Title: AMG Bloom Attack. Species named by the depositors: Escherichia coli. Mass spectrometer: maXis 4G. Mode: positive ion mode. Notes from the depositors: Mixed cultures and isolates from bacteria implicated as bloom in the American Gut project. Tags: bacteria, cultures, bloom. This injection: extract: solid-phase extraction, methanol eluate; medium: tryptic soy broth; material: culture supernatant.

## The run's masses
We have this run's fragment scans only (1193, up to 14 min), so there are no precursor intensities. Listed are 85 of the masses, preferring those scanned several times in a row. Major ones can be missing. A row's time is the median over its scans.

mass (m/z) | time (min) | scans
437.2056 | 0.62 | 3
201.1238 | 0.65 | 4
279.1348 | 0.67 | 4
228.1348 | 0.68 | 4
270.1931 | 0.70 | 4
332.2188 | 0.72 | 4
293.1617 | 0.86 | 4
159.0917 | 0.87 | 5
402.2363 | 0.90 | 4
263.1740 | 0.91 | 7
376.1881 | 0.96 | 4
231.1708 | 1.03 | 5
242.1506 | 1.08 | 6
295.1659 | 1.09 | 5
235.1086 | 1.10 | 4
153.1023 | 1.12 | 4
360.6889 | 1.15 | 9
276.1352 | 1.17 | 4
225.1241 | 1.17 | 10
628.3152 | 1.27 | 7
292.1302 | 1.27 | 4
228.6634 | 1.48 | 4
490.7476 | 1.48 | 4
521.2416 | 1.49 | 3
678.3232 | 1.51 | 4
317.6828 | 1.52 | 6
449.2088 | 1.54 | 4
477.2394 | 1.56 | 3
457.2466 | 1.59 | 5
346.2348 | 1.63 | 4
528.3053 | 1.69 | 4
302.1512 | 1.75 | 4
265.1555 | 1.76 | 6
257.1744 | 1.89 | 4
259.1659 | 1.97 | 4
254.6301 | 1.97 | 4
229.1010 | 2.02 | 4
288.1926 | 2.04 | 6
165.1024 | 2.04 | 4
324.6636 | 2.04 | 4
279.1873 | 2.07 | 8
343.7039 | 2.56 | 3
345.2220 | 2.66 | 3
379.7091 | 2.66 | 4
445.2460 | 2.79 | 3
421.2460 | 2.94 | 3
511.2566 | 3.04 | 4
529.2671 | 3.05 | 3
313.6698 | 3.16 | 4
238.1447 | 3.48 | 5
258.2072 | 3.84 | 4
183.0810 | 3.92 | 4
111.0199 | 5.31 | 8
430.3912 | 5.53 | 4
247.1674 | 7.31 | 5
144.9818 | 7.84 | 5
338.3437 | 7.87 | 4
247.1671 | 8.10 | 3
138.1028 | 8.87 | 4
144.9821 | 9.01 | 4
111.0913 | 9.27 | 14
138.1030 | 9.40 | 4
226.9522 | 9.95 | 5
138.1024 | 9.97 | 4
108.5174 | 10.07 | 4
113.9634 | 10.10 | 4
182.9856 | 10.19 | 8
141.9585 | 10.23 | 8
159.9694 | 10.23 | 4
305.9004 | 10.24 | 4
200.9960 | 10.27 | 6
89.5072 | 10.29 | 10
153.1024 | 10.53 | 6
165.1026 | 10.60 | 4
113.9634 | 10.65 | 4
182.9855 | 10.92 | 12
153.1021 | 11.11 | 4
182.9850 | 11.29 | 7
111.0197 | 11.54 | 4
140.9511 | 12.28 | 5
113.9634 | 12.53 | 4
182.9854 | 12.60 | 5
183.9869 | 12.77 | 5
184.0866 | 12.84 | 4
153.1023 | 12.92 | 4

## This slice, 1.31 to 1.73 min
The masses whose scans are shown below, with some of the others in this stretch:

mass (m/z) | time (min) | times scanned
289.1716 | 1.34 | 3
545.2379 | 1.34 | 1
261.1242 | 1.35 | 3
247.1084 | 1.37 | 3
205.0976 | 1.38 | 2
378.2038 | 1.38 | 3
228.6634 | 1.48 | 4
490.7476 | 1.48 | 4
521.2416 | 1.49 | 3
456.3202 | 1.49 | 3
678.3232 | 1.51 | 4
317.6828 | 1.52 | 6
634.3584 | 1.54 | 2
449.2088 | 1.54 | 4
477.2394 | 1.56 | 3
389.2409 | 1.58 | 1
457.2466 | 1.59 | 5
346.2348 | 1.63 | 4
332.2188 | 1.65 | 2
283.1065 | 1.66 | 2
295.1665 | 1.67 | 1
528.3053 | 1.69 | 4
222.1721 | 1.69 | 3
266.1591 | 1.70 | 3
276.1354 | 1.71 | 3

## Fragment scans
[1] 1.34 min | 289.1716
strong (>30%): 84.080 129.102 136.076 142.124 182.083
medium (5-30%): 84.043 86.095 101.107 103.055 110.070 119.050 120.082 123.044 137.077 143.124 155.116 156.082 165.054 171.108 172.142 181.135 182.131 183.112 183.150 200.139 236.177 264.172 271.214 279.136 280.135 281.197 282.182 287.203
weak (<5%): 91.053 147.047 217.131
By mass alone: 101.107 C5H13N2+, 86.095 C5H12N+, 84.080 C5H10N+. Often a marker: 84.080 (lysine or pipecolate immonium); isomers are possible. No confident formula. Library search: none.

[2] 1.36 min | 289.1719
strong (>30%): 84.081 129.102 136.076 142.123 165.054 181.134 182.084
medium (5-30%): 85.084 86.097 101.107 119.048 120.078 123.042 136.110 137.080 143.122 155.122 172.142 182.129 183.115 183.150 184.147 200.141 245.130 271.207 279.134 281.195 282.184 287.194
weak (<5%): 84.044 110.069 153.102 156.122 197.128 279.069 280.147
By mass alone: 101.107 C5H13N2+, 86.097 C5H12N+, 84.081 C5H10N+. Often a marker: 84.081 (lysine or pipecolate immonium); isomers are possible. No confident formula. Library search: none.

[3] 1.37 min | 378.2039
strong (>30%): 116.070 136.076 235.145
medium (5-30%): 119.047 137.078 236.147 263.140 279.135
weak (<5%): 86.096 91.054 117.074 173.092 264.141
C19H28N3O5+; most likely C19H27N3O5 as [M+H]+. No structure assigned. Likely class: Carboxylic acids and derivatives.
Annotated peaks:
- 279.135 C14H19N2O4+
- 263.140 C14H19N2O3+
- 136.076 C8H10NO+
- 119.047 C3H7N2O3+
- 116.070 C5H10NO2+
- 91.054 C7H7+
- 86.096 C5H12N+
Possible structures for C19H27N3O5 [M+H]+ (probability):
- Val-Tyr-Pro, CC(C)C(N)C(=O)NC(Cc1ccc(O)cc1)C(=O)N1CCCC1C(=O)O: 0.27
- Tyr-Val-Pro, CC(C)C(NC(=O)C(N)Cc1ccc(O)cc1)C(=O)N1CCCC1C(=O)O: 0.20
- not listed: 0.53

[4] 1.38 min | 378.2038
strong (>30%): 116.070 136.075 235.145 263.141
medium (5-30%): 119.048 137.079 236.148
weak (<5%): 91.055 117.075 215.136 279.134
C19H28N3O5+; most likely C19H27N3O5 as [M+H]+. No structure assigned. Likely class: Carboxylic acids and derivatives.
Annotated peaks:
- 279.134 C14H19N2O4+
- 263.141 C14H19N2O3+
- 235.145 C13H19N2O2+
- 136.075 C8H10NO+
- 119.048 C8H7O+
- 116.070 C5H10NO2+
Possible structures for C19H27N3O5 [M+H]+ (probability):
- Val-Tyr-Pro, CC(C)C(N)C(=O)NC(Cc1ccc(O)cc1)C(=O)N1CCCC1C(=O)O: 0.27
- Tyr-Val-Pro, CC(C)C(NC(=O)C(N)Cc1ccc(O)cc1)C(=O)N1CCCC1C(=O)O: 0.20
- not listed: 0.53

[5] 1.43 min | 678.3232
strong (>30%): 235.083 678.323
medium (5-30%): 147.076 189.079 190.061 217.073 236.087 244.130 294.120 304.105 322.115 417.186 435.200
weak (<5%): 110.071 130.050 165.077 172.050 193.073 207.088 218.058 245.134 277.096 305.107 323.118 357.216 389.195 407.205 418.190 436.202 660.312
Tentative composition C29H44N9O10+.
Annotated peaks:
- 678.323 C29H44N9O10+ (precursor)
- 193.073 C8H9N4O2+
- 190.061 C9H8N3O2+
- 172.050 C9H6N3O+
- 147.076 C5H11N2O3+
- 130.050 C5H8NO3+
- 110.071 C5H8N3+

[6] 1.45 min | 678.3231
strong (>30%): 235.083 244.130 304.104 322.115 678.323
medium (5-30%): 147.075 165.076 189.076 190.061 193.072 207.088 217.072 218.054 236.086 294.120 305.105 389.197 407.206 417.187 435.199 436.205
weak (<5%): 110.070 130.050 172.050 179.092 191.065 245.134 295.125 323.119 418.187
Tentative composition C29H44N9O10+.
Annotated peaks:
- 678.323 C29H44N9O10+ (precursor)
- 190.061 C9H8N3O2+
- 172.050 C9H6N3O+
- 130.050 C5H8NO3+

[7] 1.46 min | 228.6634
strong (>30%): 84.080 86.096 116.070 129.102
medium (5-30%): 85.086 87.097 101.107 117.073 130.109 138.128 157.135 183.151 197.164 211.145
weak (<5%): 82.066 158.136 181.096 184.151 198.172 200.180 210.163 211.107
No confident formula. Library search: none.

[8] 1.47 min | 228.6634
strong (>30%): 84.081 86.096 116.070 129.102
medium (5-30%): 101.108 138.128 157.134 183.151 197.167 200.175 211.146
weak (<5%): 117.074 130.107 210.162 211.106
No confident formula. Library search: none.

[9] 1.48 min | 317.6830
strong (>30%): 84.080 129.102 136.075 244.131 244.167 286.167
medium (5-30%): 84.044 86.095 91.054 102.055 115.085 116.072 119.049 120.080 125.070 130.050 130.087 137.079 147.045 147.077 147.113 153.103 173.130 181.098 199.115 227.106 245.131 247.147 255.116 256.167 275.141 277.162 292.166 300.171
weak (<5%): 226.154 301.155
By mass alone: 116.072 C5H10NO2+, 115.085 C5H11N2O+, 102.055 C4H8NO2+, 86.095 C5H12N+, 84.080 C5H10N+. Often a marker: 86.095 (leucine or isoleucine immonium), 84.080 (lysine or pipecolate immonium); isomers are possible. No confident formula. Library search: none.

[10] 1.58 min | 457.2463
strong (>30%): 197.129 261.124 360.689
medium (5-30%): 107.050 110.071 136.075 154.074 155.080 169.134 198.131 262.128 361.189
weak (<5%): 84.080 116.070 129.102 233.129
Tentatively Mabetailiamide, CC(C)C1NC(=O)C2CCCN2C(=O)C(Cc2ccc(O)cc2)NC(=O)C2CCCN2C1=O or a related isomer (C24H32N4O5, [M+H]+). Likely class: Carboxylic acids and derivatives.
Annotated peaks:
- 261.124 C14H17N2O3+
- 197.129 C10H17N2O2+
- 169.134 C9H17N2O+
- 155.080 C7H11N2O2+
- 136.075 C8H10NO+
- 129.102 C6H13N2O+
- 116.070 C5H10NO2+
- 110.071 C5H8N3+
- 107.050 C7H7O+
- 84.080 C5H10N+

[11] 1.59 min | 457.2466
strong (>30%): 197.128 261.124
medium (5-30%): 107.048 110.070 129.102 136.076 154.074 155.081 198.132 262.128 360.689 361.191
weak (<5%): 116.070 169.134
Tentatively Mabetailiamide, CC(C)C1NC(=O)C2CCCN2C(=O)C(Cc2ccc(O)cc2)NC(=O)C2CCCN2C1=O or a related isomer (C24H32N4O5, [M+H]+). Likely class: Carboxylic acids and derivatives.
Annotated peaks:
- 361.191 C23H25N2O2+
- 261.124 C14H17N2O3+
- 197.128 C10H17N2O2+
- 155.081 C7H11N2O2+
- 136.076 C8H10NO+
- 129.102 C6H13N2O+
- 116.070 C5H10NO2+
- 110.070 C5H8N3+
- 107.048 C7H7O+

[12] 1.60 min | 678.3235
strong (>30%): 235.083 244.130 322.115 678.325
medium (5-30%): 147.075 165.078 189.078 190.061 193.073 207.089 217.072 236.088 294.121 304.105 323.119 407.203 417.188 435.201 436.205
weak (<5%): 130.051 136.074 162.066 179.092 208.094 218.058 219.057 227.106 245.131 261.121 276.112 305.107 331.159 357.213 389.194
Tentative composition C29H44N9O10+.
Annotated peaks:
- 678.325 C29H44N9O10+ (precursor)
- 190.061 C9H8N3O2+
- 189.078 C9H9N4O+
- 130.051 C5H8NO3+

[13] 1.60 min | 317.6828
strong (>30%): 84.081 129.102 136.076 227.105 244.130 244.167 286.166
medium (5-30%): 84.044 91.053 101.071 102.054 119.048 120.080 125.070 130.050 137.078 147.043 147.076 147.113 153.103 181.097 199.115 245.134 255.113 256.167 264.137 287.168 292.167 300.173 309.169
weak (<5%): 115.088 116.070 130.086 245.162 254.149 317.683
By mass alone: 102.054 C4H8NO2+, 101.071 C4H9N2O+, 84.081 C5H10N+. Often a marker: 84.081 (lysine or pipecolate immonium); isomers are possible. No confident formula. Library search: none.

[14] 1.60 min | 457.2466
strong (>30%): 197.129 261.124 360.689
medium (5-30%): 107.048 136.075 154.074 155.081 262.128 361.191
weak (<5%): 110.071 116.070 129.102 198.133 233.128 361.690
Tentatively Mabetailiamide, CC(C)C1NC(=O)C2CCCN2C(=O)C(Cc2ccc(O)cc2)NC(=O)C2CCCN2C1=O or a related isomer (C24H32N4O5, [M+H]+). Likely class: Carboxylic acids and derivatives.
Annotated peaks:
- 361.191 C23H25N2O2+
- 261.124 C14H17N2O3+
- 197.129 C10H17N2O2+
- 155.081 C7H11N2O2+
- 136.075 C8H10NO+
- 129.102 C6H13N2O+

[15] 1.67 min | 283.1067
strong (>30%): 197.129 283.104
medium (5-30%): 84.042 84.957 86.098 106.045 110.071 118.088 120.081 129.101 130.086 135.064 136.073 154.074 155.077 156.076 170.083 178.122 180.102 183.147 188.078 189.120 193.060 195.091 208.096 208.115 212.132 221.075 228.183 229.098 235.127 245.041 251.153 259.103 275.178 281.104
Tentative composition C14H16N2NaO3+. Another ion of the same compound would help confirm this.

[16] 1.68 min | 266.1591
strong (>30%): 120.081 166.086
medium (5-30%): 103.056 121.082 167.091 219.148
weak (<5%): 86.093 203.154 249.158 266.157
Formula candidates: C11H24NO6+ 0.43. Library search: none.

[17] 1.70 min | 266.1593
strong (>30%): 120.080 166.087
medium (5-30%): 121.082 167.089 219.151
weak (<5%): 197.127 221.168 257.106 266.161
Formula candidates: C11H24NO6+ 0.52. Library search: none.

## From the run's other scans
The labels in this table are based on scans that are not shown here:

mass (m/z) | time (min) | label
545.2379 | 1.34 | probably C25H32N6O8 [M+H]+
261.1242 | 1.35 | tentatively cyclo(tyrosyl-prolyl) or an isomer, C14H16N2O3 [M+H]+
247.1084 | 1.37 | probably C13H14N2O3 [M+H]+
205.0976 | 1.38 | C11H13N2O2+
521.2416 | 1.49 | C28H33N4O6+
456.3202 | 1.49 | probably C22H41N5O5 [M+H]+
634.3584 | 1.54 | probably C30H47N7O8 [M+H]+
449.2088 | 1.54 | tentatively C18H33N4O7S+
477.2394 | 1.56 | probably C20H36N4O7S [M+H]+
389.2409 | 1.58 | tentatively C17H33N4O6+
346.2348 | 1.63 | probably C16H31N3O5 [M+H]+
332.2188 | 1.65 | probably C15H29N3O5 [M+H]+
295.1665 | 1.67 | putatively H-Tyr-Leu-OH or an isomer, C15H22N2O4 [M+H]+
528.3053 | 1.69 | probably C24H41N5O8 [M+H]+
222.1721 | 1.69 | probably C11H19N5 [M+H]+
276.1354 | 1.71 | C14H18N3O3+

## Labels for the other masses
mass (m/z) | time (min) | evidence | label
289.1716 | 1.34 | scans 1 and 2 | unknown
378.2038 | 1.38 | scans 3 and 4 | probably C19H27N3O5 [M+H]+
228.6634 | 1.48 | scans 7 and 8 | unknown
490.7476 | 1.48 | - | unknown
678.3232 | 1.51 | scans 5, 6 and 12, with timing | tentatively C29H44N9O10+, though it may just be [M+2Na-H]+ of the molecule that gives 634.3584 (C30H47N7O8)
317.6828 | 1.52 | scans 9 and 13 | unknown
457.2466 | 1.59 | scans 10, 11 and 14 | tentatively Mabetailiamide or an isomer, C24H32N4O5 [M+H]+
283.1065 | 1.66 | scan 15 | tentatively C14H16N2NaO3+
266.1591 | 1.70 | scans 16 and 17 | unknown